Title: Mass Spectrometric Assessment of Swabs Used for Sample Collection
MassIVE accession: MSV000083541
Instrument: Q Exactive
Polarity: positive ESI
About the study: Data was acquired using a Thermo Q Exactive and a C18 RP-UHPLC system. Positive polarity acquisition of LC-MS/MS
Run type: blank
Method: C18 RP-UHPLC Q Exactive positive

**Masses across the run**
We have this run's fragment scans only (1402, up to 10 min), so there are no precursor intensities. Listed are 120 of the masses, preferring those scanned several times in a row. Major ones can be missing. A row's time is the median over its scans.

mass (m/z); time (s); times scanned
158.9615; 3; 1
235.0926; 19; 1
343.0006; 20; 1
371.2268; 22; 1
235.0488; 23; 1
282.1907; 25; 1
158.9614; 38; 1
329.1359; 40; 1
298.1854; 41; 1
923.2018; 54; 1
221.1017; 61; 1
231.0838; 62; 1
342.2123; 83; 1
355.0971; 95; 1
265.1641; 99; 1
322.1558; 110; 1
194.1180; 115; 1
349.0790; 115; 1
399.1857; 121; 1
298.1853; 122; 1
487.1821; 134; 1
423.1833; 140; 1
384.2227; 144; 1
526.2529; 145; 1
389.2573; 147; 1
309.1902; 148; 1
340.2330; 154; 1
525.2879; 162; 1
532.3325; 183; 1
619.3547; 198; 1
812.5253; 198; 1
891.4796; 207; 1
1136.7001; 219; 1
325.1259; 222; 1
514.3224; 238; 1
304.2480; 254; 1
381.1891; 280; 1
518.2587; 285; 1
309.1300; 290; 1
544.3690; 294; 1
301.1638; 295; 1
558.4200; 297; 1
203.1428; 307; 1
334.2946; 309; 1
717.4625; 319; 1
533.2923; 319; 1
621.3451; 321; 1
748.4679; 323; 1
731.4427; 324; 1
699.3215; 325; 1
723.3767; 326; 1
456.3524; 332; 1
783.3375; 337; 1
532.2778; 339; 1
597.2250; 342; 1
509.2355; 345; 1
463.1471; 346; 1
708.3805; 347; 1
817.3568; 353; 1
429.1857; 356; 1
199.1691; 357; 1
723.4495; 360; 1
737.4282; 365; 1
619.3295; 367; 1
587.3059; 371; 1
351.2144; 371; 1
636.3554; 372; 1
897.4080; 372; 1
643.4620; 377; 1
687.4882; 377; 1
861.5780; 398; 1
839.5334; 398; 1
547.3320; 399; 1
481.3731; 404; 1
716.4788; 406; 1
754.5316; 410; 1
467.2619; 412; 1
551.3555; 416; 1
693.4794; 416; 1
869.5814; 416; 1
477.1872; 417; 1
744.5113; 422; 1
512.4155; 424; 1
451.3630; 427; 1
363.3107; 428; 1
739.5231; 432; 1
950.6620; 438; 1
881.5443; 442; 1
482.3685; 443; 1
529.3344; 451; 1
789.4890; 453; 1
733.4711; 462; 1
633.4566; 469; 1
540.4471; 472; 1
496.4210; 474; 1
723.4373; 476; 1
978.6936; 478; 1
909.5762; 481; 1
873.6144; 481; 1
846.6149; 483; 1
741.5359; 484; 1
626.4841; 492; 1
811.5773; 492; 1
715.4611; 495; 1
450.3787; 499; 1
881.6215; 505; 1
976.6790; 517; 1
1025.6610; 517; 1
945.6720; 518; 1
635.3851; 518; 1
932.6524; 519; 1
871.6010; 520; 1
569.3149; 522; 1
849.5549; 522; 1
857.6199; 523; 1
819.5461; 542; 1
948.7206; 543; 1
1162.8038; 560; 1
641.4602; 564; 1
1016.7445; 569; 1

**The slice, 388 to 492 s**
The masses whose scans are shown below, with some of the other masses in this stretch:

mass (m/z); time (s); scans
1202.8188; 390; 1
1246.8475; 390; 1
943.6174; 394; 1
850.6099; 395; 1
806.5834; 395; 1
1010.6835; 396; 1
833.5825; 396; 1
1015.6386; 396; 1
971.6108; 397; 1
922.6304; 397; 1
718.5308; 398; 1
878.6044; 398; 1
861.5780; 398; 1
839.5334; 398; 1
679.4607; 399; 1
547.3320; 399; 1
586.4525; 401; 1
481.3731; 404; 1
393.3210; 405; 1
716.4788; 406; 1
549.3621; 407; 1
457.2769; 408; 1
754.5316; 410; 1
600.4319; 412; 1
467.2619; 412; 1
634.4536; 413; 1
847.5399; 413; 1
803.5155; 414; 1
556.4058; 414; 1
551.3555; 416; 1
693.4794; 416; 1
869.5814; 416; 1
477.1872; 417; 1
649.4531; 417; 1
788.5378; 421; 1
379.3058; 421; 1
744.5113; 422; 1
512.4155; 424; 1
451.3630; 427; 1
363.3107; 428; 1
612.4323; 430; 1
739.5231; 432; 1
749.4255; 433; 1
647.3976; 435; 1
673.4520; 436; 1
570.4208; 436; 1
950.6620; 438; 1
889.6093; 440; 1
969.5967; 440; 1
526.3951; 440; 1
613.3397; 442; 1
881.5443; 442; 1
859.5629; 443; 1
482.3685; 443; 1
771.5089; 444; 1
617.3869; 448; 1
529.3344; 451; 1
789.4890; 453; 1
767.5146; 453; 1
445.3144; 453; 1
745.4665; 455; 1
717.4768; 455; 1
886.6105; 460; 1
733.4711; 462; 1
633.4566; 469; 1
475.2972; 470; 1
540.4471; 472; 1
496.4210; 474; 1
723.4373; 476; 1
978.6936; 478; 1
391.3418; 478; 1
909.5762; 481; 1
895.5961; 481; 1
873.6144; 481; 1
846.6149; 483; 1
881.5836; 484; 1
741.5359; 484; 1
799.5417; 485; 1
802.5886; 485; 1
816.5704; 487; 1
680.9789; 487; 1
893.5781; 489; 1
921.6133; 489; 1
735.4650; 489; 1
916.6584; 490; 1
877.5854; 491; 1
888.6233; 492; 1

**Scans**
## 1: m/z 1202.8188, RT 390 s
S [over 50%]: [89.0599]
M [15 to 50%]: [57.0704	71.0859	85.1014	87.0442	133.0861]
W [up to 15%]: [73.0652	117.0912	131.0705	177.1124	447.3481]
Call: Small ions: 131.0705 C6H11O3+, 117.0912 C6H13O2+, 89.0599 C4H9O2+, 87.0442 C4H7O2+, 85.1014 C6H13+, 73.0652 C4H9O+, 71.0859 C5H11+, 57.0704 C4H9+. Commonly read as 89.0599 (polyethylene glycol unit), though other structures fit.

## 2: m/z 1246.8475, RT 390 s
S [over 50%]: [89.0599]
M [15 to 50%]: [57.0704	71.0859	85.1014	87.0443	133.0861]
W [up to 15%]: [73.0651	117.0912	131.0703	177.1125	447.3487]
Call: Small ions: 131.0703 C6H11O3+, 117.0912 C6H13O2+, 89.0599 C4H9O2+, 87.0443 C4H7O2+, 85.1014 C6H13+, 73.0651 C4H9O+, 71.0859 C5H11+, 57.0704 C4H9+. Commonly read as 89.0599 (polyethylene glycol unit), though other structures fit.

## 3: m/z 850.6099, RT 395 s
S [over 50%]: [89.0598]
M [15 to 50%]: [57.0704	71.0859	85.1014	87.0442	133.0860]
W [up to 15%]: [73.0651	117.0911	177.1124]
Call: [M+NH4]+ of C41H84O16; a weak lead is CCCCCCCCCCCOCCOCCOCCOCCOCCOCCOCCOCCOCCOCCOCCOCCOCCOCCOCCO or something close to it. Confidence 0.52. Class: Organooxygen compounds.
Candidates for C41H84O16 [M+NH4]+, with the chance of each: CCCCCCCCCCCOCCOCCOCCOCCOCCOCCOCCOCCOCCOCCOCCOCCOCCOCCOCCO, p=40%; none of these, p=60%
Peaks: 57.0704 C4H9+; 71.0859 C5H11+; 73.0651 C4H9O+; 85.1014 C6H13+; 87.0442 C4H7O2+; 89.0598 C4H9O2+; 117.0911 C6H13O2+

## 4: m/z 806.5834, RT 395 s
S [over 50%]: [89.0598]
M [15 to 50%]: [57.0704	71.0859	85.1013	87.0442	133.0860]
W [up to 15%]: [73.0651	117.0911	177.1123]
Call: [M+NH4]+ of C39H80O15; a weak lead is CCCCCCCCCCCOCCOCCOCCOCCOCCOCCOCCOCCOCCOCCOCCOCCOCCOCCO or something close to it. Confidence 0.52. Class: Organooxygen compounds.
Candidates for C39H80O15 [M+NH4]+, with the chance of each: CCCCCCCCCCCOCCOCCOCCOCCOCCOCCOCCOCCOCCOCCOCCOCCOCCOCCO, p=38%; none of these, p=62%
Peaks: 57.0704 C4H9+; 71.0859 C5H11+; 73.0651 C4H9O+; 85.1013 C6H13+; 87.0442 C4H7O2+; 89.0598 C4H9O2+; 117.0911 C6H13O2+

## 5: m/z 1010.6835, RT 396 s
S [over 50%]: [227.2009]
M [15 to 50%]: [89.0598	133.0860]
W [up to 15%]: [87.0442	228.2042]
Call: Likely formula C48H96O20 ([M+NH4]+, ion C48H100NO20+). Confidence 0.89.
Candidates for C48H96O20 [M+NH4]+, with the chance of each: CCCCCCCCCCCC(=O)OCCOCCOCCOCCOCCOCCOCCOCCOCCOCCOCCOCCOCCOCCOCCOCCOCCOCCO (in silico), p=19%; none of these, p=81%
Peaks: 87.0442 C4H7O2+; 89.0598 C4H9O2+; 227.2009 C14H27O2+

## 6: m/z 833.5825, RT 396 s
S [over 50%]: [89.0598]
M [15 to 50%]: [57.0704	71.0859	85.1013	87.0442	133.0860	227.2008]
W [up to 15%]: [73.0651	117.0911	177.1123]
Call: Appears at about the same time as scan 3, and together they fit one molecule, C41H84O16, as [M+NH4]+ there and [M+H]+ here. [M+H]+ of C41H84O16; a weak lead is CCCCCCCCCCCOCCOCCOCCOCCOCCOCCOCCOCCOCCOCCOCCOCCOCCOCCOCCO or something close to it. Confidence 0.51. Class: Organooxygen compounds.
Candidates for C41H84O16 [M+H]+, with the chance of each: CCCCCCCCCCCOCCOCCOCCOCCOCCOCCOCCOCCOCCOCCOCCOCCOCCOCCOCCO, p=34%; none of these, p=66%
Peaks: 57.0704 C4H9+; 71.0859 C5H11+; 73.0651 C4H9O+; 85.1013 C6H13+; 87.0442 C4H7O2+; 89.0598 C4H9O2+; 117.0911 C6H13O2+; 227.2008 C14H27O2+

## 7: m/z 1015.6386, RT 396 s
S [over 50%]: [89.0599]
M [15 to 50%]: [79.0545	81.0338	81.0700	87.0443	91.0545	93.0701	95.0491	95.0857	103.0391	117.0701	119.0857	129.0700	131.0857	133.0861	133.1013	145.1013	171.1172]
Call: Appears at about the same time as scan 5, and together they fit one molecule, C48H96O20, as [M+NH4]+ there and [M+Na]+ here. So this ion is probably C48H96NaO20+.
Peaks: 79.0545 C6H7+; 81.0338 C5H5O+; 81.0700 C6H9+; 87.0443 C4H7O2+; 89.0599 C4H9O2+; 91.0545 C7H7+; 93.0701 C7H9+; 95.0491 C6H7O+; 95.0857 C7H11+; 103.0391 C4H7O3+; 117.0701 C9H9+; 119.0857 C9H11+; 129.0700 C10H9+; 131.0857 C10H11+; 145.1013 C11H13+; 171.1172 C13H15+

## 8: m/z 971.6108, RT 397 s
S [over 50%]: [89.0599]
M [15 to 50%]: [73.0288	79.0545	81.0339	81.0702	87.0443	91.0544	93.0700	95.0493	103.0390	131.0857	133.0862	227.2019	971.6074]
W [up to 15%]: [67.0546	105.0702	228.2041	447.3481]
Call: Likely formula C46H92O19 ([M+Na]+, ion C46H92NaO19+). Another ion of the same compound would help confirm this. Confidence 0.87.
Peaks: 67.0546 C5H7+; 73.0288 C3H5O2+; 79.0545 C6H7+; 81.0339 C5H5O+; 81.0702 C6H9+; 87.0443 C4H7O2+; 89.0599 C4H9O2+; 91.0544 C7H7+; 93.0700 C7H9+; 95.0493 C6H7O+; 103.0390 C4H7O3+; 105.0702 C8H9+; 131.0857 C10H11+; 447.3481 C28H47O4+; 971.6074 C46H92NaO19+ (precursor)

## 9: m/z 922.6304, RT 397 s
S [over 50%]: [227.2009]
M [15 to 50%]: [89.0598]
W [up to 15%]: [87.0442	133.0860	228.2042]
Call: [M+NH4]+ of C44H88O18; a weak lead is CCCCCCCCCCCC(=O)OCCOCCOCCOCCOCCOCCOCCOCCOCCOCCOCCOCCOCCOCCOCCOCCO or something close to it. Confidence 0.53. Class: Fatty Acyls.
Peaks: 87.0442 C4H7O2+; 89.0598 C4H9O2+; 227.2009 C14H27O2+

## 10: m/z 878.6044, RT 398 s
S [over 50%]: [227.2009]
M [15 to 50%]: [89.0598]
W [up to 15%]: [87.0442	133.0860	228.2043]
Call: Likely CCCCCCCCCCCC(=O)OCCOCCOCCOCCOCCOCCOCCOCCOCCOCCOCCOCCOCCOCCOCCO or a close isomer (C42H84O17, [M+NH4]+). Confidence 0.75. Class: Fatty Acyls.
Peaks: 87.0442 C4H7O2+; 89.0598 C4H9O2+; 227.2009 C14H27O2+

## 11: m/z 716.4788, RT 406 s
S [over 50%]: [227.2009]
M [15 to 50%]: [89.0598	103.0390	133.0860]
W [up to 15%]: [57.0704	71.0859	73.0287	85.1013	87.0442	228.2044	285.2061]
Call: Likely formula C34H66O14 ([M+NH4]+, ion C34H70NO14+). Confidence 1.00.
Candidates for C34H66O14 [M+NH4]+, with the chance of each: CCCCCCCCCCCC(=O)OCCOCCOCCOCCOCCOCCOCCOCCOCCOCCOCC(=O)O, p=26%; CCCCCCCCCCCC(=O)OCCOC(=O)COCCOCCOCCOCCOCCOCCOCCOCCOCCO (in silico), p=3%; none of these, p=71%
Peaks: 57.0704 C4H9+; 71.0859 C5H11+; 73.0287 C3H5O2+; 85.1013 C6H13+; 87.0442 C4H7O2+; 89.0598 C4H9O2+; 103.0390 C4H7O3+; 227.2009 C14H27O2+; 285.2061 C16H29O4+

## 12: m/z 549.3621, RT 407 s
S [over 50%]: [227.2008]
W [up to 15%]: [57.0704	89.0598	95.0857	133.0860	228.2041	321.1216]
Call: Small ions: 89.0598 C4H9O2+, 57.0704 C4H9+. Formula candidates: C28H53O10+ 0.30.

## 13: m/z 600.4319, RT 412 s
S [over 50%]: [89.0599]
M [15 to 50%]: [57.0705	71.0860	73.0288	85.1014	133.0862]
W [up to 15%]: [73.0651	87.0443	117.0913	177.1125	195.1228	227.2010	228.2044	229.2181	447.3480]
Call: Likely formula C29H58O11 ([M+NH4]+, ion C29H62NO11+). Confidence 0.98.
Peaks: 57.0705 C4H9+; 71.0860 C5H11+; 73.0288 C3H5O2+; 73.0651 C4H9O+; 85.1014 C6H13+; 87.0443 C4H7O2+; 89.0599 C4H9O2+; 117.0913 C6H13O2+; 195.1228 C8H19O5+; 227.2010 C14H27O2+

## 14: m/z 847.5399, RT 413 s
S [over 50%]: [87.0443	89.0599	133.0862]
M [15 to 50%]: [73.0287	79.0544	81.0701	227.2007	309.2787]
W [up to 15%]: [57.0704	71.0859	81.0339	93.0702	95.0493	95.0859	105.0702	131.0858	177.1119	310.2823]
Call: Small ions: 131.0858 C10H11+, 105.0702 C8H9+, 95.0859 C7H11+, 95.0493 C6H7O+, 93.0702 C7H9+, 89.0599 C4H9O2+, 87.0443 C4H7O2+, 81.0701 C6H9+, 81.0339 C5H5O+, 79.0544 C6H7+, 73.0287 C3H5O2+, 71.0859 C5H11+, 57.0704 C4H9+. Commonly read as 89.0599 (polyethylene glycol unit), though other structures fit.

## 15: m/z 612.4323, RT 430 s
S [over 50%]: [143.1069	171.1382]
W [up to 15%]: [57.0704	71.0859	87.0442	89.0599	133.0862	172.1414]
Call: Likely formula C30H58O11 ([M+NH4]+, ion C30H62NO11+). Confidence 0.99. Class: Fatty Acyls.
Candidates for C30H58O11 [M+NH4]+, with the chance of each: CCCCCC(=O)OCCOCCOCCOCCOCCOCCOCCOCCOC(=O)C(CC)CCCC, p=23%; CCCCCCCC(=O)OCCOCCOCCOCCOCCOCCOCCOCCOC(=O)CCCCC, p=20%; none of these, p=57%
Peaks: 57.0704 C4H9+; 71.0859 C5H11+; 87.0442 C4H7O2+; 89.0599 C4H9O2+; 143.1069 C8H15O2+; 171.1382 C10H19O2+

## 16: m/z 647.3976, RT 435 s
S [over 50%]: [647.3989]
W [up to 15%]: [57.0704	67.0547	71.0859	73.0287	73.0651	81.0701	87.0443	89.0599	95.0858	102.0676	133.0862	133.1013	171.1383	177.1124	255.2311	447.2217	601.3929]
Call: Likely formula C31H60O12 ([M+Na]+, ion C31H60NaO12+). Confidence 0.91. Class: Carboxylic acids and derivatives. Another ion of the same compound would help confirm this.
Peaks: 57.0704 C4H9+; 67.0547 C5H7+; 71.0859 C5H11+; 73.0287 C3H5O2+; 73.0651 C4H9O+; 81.0701 C6H9+; 87.0443 C4H7O2+; 89.0599 C4H9O2+; 95.0858 C7H11+; 171.1383 C10H19O2+; 255.2311 C16H31O2+; 447.2217 C19H36NaO10+; 601.3929 C30H58NaO10+ (loss of CH2O2); 647.3989 C31H60NaO12+ (precursor)

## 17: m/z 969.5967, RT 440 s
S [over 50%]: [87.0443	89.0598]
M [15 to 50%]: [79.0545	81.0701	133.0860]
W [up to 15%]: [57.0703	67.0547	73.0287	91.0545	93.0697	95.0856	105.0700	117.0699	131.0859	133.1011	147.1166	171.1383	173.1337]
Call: Small ions: 171.1383 C10H19O2+, 147.1166 C11H15+, 131.0859 C10H11+, 117.0699 C9H9+, 105.0700 C8H9+, 95.0856 C7H11+, 93.0697 C7H9+, 91.0545 C7H7+, 89.0598 C4H9O2+, 87.0443 C4H7O2+, 81.0701 C6H9+, 79.0545 C6H7+, 73.0287 C3H5O2+, 67.0547 C5H7+, 57.0703 C4H9+. Commonly read as 89.0598 (polyethylene glycol unit), though other structures fit.

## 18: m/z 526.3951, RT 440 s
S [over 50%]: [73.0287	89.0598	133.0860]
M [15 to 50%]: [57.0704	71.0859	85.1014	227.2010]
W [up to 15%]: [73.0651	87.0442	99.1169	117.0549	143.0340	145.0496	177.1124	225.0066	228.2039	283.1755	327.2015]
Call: Likely formula C26H52O9 ([M+NH4]+, ion C26H56NO9+). Confidence 0.93. Class: Carboxylic acids and derivatives.
Candidates for C26H52O9 [M+NH4]+, with the chance of each: CCCCCCCCCCCOCCOCCOCCOCCOCCOCCOCCOC=O (in silico), p=9%; CCCCCCCCCCCC(=O)OCCOCCOCCOCCOCCOCCOCCO, p=6%; none of these, p=85%
Peaks: 57.0704 C4H9+; 71.0859 C5H11+; 73.0287 C3H5O2+; 73.0651 C4H9O+; 85.1014 C6H13+; 87.0442 C4H7O2+; 89.0598 C4H9O2+; 99.1169 C7H15+; 117.0549 C5H9O3+; 143.0340 C6H7O4+; 145.0496 C6H9O4+; 227.2010 C14H27O2+; 283.1755 C12H27O7+; 327.2015 C14H31O8+ (loss of C12H25NO)

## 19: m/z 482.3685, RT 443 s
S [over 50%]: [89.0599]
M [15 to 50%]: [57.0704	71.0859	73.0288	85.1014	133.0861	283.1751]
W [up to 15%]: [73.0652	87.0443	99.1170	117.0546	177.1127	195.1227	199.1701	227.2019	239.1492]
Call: Likely formula C24H48O8 ([M+NH4]+, ion C24H52NO8+). Confidence 0.93. Class: Carboxylic acids and derivatives.
Candidates for C24H48O8 [M+NH4]+, with the chance of each: CCCCCCCCCCCOCCOCCOCCOCCOCCOCCOC=O (in silico), p=6%; CCCCCCCCCCCC(=O)OCCOCCOCCOCCOCCOCCO, p=4%; none of these, p=90%
Peaks: 57.0704 C4H9+; 71.0859 C5H11+; 73.0288 C3H5O2+; 73.0652 C4H9O+; 85.1014 C6H13+; 87.0443 C4H7O2+; 89.0599 C4H9O2+; 99.1170 C7H15+; 117.0546 C5H9O3+; 195.1227 C8H19O5+; 199.1701 C12H23O2+; 239.1492 C10H23O6+; 283.1751 C12H27O7+ (loss of C12H25NO)

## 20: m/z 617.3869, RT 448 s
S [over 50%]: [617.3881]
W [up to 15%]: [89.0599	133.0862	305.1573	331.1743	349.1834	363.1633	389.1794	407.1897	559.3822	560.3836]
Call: Likely formula C30H58O11 ([M+Na]+, ion C30H58NaO11+). Confidence 0.95.
Candidates for C30H58O11 [M+Na]+, with the chance of each: CCCCCCCCCCCCCC(=O)OCCOCCOCCOCCOCCOCCOCCOCC(=O)O (in silico), p=22%; none of these, p=78%
Peaks: 89.0599 C4H9O2+; 305.1573 C12H26NaO7+; 349.1834 C14H30NaO8+; 363.1633 C14H28NaO9+; 389.1794 C16H30NaO9+; 407.1897 C16H32NaO10+; 559.3822 C28H56NaO9+ (loss of C2H2O2); 617.3881 C30H58NaO11+ (precursor)

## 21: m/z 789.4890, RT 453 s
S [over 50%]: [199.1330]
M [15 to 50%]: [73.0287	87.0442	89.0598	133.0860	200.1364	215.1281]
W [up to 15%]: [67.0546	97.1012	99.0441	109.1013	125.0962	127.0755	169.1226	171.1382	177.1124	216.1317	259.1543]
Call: Small ions: 171.1382 C10H19O2+, 169.1226 C10H17O2+, 127.0755 C7H11O2+, 109.1013 C8H13+, 99.0441 C5H7O2+, 97.1012 C7H13+, 89.0598 C4H9O2+, 87.0442 C4H7O2+, 73.0287 C3H5O2+, 67.0546 C5H7+. Commonly read as 89.0598 (polyethylene glycol unit), though other structures fit.

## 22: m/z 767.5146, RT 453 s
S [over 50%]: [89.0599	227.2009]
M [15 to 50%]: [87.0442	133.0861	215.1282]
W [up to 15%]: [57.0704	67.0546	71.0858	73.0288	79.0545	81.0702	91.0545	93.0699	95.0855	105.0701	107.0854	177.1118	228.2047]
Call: Best ion formula, uncertain: C39H75O14+. Another ion of the same compound would help confirm this. Confidence 0.82.
Peaks: 57.0704 C4H9+; 67.0546 C5H7+; 71.0858 C5H11+; 73.0288 C3H5O2+; 79.0545 C6H7+; 81.0702 C6H9+; 87.0442 C4H7O2+; 89.0599 C4H9O2+; 91.0545 C7H7+; 93.0699 C7H9+; 95.0855 C7H11+; 105.0701 C8H9+; 107.0854 C8H11+; 215.1282 C11H19O4+; 227.2009 C14H27O2+

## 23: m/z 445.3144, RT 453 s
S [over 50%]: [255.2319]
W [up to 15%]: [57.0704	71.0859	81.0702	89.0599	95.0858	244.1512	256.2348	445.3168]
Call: Small ions: 95.0858 C7H11+, 57.0704 C4H9+. Formula candidates: C24H45O7+ 0.13.

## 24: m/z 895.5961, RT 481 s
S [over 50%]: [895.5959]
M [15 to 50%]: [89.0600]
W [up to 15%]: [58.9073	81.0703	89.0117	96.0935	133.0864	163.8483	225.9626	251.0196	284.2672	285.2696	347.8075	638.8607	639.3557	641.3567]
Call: Best ion formula, uncertain: C44H88NaO16+. Another ion of the same compound would help confirm this.

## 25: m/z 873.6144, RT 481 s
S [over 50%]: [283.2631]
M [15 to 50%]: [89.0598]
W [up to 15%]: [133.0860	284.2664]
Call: [M+H]+ of C44H88O16; a weak lead is CCCCCCCCCCCCCCCC(=O)OCCOCCOCCOCCOCCOCCOCCOCCOCCOCCOCCOCCOCCOCCO or something close to it. Confidence 0.63.
Peaks: 89.0598 C4H9O2+; 283.2631 C18H35O2+

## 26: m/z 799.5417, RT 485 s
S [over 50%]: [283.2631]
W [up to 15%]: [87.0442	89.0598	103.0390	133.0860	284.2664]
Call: [M+H]+ of C40H78O15; a weak lead is CCCCCCCCCCCCCCCC(=O)OCCOCCOCCOCCOCCOCCOCCOCCOCCOCCOCCOCC(=O)O or something close to it. Confidence 0.52.
Peaks: 87.0442 C4H7O2+; 89.0598 C4H9O2+; 103.0390 C4H7O3+; 283.2631 C18H35O2+

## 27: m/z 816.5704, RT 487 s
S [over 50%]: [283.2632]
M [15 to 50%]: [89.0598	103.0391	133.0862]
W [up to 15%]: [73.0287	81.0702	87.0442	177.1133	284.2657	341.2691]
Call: Comes out with scan 26, and the two masses fit one molecule, C40H78O15, as [M+H]+ there and [M+NH4]+ here. The ion is then C40H82NO15+.
Candidates for C40H78O15 [M+NH4]+, with the chance of each: CCCCCCCCCCCCCCCC(=O)OCCOCCOCCOCCOCCOCCOCCOCCOCCOCCOCCOCC(=O)O, p=49%; none of these, p=51%
Peaks: 73.0287 C3H5O2+; 81.0702 C6H9+; 87.0442 C4H7O2+; 89.0598 C4H9O2+; 103.0391 C4H7O3+; 283.2632 C18H35O2+; 341.2691 C20H37O4+

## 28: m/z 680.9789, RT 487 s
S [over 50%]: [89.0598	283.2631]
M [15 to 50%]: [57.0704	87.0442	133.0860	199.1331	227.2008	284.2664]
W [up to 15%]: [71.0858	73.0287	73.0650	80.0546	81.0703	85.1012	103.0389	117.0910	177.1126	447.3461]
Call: Small ions: 117.0910 C6H13O2+, 103.0389 C4H7O3+, 89.0598 C4H9O2+, 87.0442 C4H7O2+, 85.1012 C6H13+, 73.0650 C4H9O+, 73.0287 C3H5O2+, 71.0858 C5H11+, 57.0704 C4H9+. Commonly read as 89.0598 (polyethylene glycol unit), though other structures fit.

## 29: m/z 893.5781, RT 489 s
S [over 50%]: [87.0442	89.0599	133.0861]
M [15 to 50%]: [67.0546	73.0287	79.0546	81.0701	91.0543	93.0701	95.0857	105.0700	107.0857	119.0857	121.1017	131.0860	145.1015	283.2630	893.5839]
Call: Best ion formula, uncertain: C44H86NaO16+. Another ion of the same compound would help confirm this. Confidence 0.73.
Peaks: 67.0546 C5H7+; 73.0287 C3H5O2+; 79.0546 C6H7+; 81.0701 C6H9+; 87.0442 C4H7O2+; 89.0599 C4H9O2+; 91.0543 C7H7+; 93.0701 C7H9+; 95.0857 C7H11+; 105.0700 C8H9+; 107.0857 C8H11+; 119.0857 C9H11+; 121.1017 C9H13+; 131.0860 C10H11+; 145.1015 C11H13+; 283.2630 C18H35O2+; 893.5839 C44H86NaO16+ (precursor)

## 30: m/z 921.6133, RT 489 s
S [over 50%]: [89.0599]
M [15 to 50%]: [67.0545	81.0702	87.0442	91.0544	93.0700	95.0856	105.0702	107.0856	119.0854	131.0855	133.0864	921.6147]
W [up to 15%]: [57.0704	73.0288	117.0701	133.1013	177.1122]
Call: Likely CCCCCCCCC=CCCCCCCCC(=O)OCCOCCOCCOCCOCCOCCOCCOCCOCCOCCOCCOCCOCCOCCO or a close isomer (C46H90O16, [M+Na]+). Another ion of the same compound would help confirm this. Confidence 0.70.
Peaks: 57.0704 C4H9+; 67.0545 C5H7+; 73.0288 C3H5O2+; 81.0702 C6H9+; 87.0442 C4H7O2+; 89.0599 C4H9O2+; 91.0544 C7H7+; 93.0700 C7H9+; 95.0856 C7H11+; 105.0702 C8H9+; 107.0856 C8H11+; 117.0701 C9H9+; 119.0854 C9H11+; 131.0855 C10H11+; 921.6147 C46H90NaO16+ (precursor)

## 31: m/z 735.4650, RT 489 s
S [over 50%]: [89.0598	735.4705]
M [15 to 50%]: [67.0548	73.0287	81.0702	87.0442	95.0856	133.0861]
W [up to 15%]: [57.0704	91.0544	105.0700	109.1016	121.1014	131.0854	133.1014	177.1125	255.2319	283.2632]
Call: Small ions: 131.0854 C10H11+, 121.1014 C9H13+, 109.1016 C8H13+, 105.0700 C8H9+, 95.0856 C7H11+, 91.0544 C7H7+, 89.0598 C4H9O2+, 87.0442 C4H7O2+, 81.0702 C6H9+, 73.0287 C3H5O2+, 67.0548 C5H7+, 57.0704 C4H9+. Commonly read as 89.0598 (polyethylene glycol unit), though other structures fit. Formula candidates: C41H67O11+ 0.14.

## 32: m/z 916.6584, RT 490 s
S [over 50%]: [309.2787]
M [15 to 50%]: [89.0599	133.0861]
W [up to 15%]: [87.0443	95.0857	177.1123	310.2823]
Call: Appears at about the same time as scan 30, and together they fit one molecule, C46H90O16, as [M+Na]+ there and [M+NH4]+ here. Likely CCCCCCCCC=CCCCCCCCC(=O)OCCOCCOCCOCCOCCOCCOCCOCCOCCOCCOCCOCCOCCOCCO or a close isomer (C46H90O16, [M+NH4]+). Confidence 0.73.
Peaks: 87.0443 C4H7O2+; 89.0599 C4H9O2+; 95.0857 C7H11+; 309.2787 C20H37O2+

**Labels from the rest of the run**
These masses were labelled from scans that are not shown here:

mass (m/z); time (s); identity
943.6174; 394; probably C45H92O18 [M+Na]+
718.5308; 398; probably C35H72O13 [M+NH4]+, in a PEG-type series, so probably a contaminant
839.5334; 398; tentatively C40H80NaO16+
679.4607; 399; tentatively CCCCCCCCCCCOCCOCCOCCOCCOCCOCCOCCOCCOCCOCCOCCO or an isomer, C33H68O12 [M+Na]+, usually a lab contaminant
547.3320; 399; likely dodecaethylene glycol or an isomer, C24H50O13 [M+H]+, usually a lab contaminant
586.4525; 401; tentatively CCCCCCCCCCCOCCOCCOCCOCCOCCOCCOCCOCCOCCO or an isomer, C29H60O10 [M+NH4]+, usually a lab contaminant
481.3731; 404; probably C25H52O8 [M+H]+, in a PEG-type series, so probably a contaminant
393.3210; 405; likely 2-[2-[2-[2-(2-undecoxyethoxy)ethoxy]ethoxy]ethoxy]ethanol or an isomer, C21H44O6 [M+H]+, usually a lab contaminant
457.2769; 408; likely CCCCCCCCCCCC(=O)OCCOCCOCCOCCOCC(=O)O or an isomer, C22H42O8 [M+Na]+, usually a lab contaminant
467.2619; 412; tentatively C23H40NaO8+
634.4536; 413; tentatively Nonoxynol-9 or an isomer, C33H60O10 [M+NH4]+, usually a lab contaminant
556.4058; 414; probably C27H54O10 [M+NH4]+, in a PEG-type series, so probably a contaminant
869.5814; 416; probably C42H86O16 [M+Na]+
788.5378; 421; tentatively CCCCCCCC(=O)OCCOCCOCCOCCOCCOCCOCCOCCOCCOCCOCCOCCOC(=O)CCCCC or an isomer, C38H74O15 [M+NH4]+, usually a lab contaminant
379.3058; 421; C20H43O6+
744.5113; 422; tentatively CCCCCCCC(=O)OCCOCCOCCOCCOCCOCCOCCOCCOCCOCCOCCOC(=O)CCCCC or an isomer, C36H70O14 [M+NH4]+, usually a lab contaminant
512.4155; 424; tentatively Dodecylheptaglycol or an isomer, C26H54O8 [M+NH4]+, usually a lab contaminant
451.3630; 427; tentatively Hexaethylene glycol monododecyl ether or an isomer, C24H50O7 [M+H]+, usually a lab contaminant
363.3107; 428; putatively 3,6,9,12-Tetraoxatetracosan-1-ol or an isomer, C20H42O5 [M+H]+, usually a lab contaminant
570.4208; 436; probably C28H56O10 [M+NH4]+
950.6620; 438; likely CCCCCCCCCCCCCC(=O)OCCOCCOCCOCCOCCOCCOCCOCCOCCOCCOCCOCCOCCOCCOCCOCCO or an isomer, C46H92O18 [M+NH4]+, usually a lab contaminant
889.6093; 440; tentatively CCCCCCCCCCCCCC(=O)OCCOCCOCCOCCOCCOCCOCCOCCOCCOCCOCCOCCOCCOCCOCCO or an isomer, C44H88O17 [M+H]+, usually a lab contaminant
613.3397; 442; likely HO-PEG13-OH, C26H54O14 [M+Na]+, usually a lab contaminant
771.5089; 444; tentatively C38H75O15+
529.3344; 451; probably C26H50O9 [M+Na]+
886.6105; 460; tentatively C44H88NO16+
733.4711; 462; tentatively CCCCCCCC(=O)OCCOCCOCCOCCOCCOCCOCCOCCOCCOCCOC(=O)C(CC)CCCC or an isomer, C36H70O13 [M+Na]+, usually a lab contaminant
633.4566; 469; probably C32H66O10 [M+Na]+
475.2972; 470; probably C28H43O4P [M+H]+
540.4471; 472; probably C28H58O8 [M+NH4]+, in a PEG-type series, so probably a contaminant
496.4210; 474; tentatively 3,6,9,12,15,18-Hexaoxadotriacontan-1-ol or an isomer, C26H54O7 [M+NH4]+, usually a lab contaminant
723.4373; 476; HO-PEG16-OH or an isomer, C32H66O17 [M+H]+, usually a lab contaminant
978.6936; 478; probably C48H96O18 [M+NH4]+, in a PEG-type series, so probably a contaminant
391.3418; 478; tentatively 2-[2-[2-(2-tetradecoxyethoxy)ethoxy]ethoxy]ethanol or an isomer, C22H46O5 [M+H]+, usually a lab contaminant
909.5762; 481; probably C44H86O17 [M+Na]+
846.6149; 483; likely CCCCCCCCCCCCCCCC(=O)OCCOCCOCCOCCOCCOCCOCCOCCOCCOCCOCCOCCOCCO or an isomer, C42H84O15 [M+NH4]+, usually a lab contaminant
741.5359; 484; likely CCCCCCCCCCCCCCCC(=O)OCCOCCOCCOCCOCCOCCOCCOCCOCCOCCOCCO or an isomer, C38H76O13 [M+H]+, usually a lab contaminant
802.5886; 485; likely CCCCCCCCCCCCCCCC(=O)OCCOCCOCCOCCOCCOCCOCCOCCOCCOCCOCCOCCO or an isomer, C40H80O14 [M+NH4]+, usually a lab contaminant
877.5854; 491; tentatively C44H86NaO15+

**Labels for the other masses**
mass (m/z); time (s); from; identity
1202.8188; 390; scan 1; not assigned
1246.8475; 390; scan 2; not assigned
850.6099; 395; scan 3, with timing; probably [M+NH4]+ of the molecule that gives 833.5825 (C41H84O16), usually a lab contaminant
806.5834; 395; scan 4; tentatively CCCCCCCCCCCOCCOCCOCCOCCOCCOCCOCCOCCOCCOCCOCCOCCOCCOCCO or an isomer, C39H80O15 [M+NH4]+, usually a lab contaminant
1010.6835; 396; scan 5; probably C48H96O20 [M+NH4]+
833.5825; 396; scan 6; tentatively CCCCCCCCCCCOCCOCCOCCOCCOCCOCCOCCOCCOCCOCCOCCOCCOCCOCCOCCO or an isomer, C41H84O16 [M+H]+, usually a lab contaminant
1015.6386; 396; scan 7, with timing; probably [M+Na]+ of the molecule that gives 1010.6835 (C48H96O20)
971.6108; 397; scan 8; probably C46H92O19 [M+Na]+
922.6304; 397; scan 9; tentatively CCCCCCCCCCCC(=O)OCCOCCOCCOCCOCCOCCOCCOCCOCCOCCOCCOCCOCCOCCOCCOCCO or an isomer, C44H88O18 [M+NH4]+, usually a lab contaminant
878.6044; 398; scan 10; likely CCCCCCCCCCCC(=O)OCCOCCOCCOCCOCCOCCOCCOCCOCCOCCOCCOCCOCCOCCOCCO or an isomer, C42H84O17 [M+NH4]+, usually a lab contaminant
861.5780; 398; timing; probably [M+H]+ of the molecule that gives 878.6044 (C42H84O17), usually a lab contaminant
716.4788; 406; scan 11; probably C34H66O14 [M+NH4]+
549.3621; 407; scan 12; not assigned
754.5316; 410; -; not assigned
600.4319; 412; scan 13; probably C29H58O11 [M+NH4]+, in a PEG-type series, so probably a contaminant
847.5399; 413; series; probably a PEG-type polymer or detergent, in a series with steps of C2H4O
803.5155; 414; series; probably a PEG-type polymer or detergent, in a series with steps of C2H4O
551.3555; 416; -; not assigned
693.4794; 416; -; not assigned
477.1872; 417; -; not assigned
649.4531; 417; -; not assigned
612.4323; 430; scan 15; probably C30H58O11 [M+NH4]+
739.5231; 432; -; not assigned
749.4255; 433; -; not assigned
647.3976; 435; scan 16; probably C31H60O12 [M+Na]+, in a PEG-type series, so probably a contaminant
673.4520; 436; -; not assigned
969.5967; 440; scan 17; not assigned
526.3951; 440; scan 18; probably C26H52O9 [M+NH4]+
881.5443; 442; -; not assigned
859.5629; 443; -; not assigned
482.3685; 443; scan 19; probably C24H48O8 [M+NH4]+
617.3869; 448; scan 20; probably C30H58O11 [M+Na]+
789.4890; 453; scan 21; not assigned
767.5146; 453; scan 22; tentatively C39H75O14+
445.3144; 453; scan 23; not assigned
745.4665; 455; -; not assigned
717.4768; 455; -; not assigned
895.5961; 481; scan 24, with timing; probably [M+Na]+ of the molecule that gives 873.6144 (C44H88O16), usually a lab contaminant
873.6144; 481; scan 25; tentatively CCCCCCCCCCCCCCCC(=O)OCCOCCOCCOCCOCCOCCOCCOCCOCCOCCOCCOCCOCCOCCO or an isomer, C44H88O16 [M+H]+, usually a lab contaminant
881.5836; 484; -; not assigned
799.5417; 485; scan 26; tentatively CCCCCCCCCCCCCCCC(=O)OCCOCCOCCOCCOCCOCCOCCOCCOCCOCCOCCOCC(=O)O or an isomer, C40H78O15 [M+H]+, usually a lab contaminant
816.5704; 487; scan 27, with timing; probably [M+NH4]+ of the molecule that gives 799.5417 (C40H78O15), usually a lab contaminant
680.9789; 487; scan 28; not assigned
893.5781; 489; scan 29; tentatively C44H86NaO16+
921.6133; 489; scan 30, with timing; probably [M+Na]+ of the molecule that gives 916.6584 (C46H90O16), usually a lab contaminant
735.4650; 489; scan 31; not assigned
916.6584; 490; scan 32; likely CCCCCCCCC=CCCCCCCCC(=O)OCCOCCOCCOCCOCCOCCOCCOCCOCCOCCOCCOCCOCCOCCO or an isomer, C46H90O16 [M+NH4]+, usually a lab contaminant
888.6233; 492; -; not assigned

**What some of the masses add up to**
- At 396 s, 2 masses probably come from one molecule, C48H96O20: 1010.6835 [M+NH4]+ and 1015.6386 [M+Na]+.
- At 396 s, 2 masses probably come from one molecule, tentatively CCCCCCCCCCCOCCOCCOCCOCCOCCOCCOCCOCCOCCOCCOCCOCCOCCOCCOCCO or an isomer (C41H84O16), usually a lab contaminant: 833.5825 [M+H]+ and 850.6099 [M+NH4]+.
- At 398 s, 2 masses probably come from one molecule, likely CCCCCCCCCCCC(=O)OCCOCCOCCOCCOCCOCCOCCOCCOCCOCCOCCOCCOCCOCCOCCO or an isomer (C42H84O17), usually a lab contaminant: 878.6044 [M+NH4]+ and 861.5780 [M+H]+.
- At 481 s, 2 masses probably come from one molecule, tentatively CCCCCCCCCCCCCCCC(=O)OCCOCCOCCOCCOCCOCCOCCOCCOCCOCCOCCOCCOCCOCCO or an isomer (C44H88O16), usually a lab contaminant: 873.6144 [M+H]+ and 895.5961 [M+Na]+.
- At 485 s, 2 masses probably come from one molecule, tentatively CCCCCCCCCCCCCCCC(=O)OCCOCCOCCOCCOCCOCCOCCOCCOCCOCCOCCOCC(=O)O or an isomer (C40H78O15), usually a lab contaminant: 799.5417 [M+H]+ and 816.5704 [M+NH4]+.
- At 490 s, 2 masses probably come from one molecule, likely CCCCCCCCC=CCCCCCCCC(=O)OCCOCCOCCOCCOCCOCCOCCOCCOCCOCCOCCOCCOCCOCCO or an isomer (C46H90O16), usually a lab contaminant: 916.6584 [M+NH4]+ and 921.6133 [M+Na]+.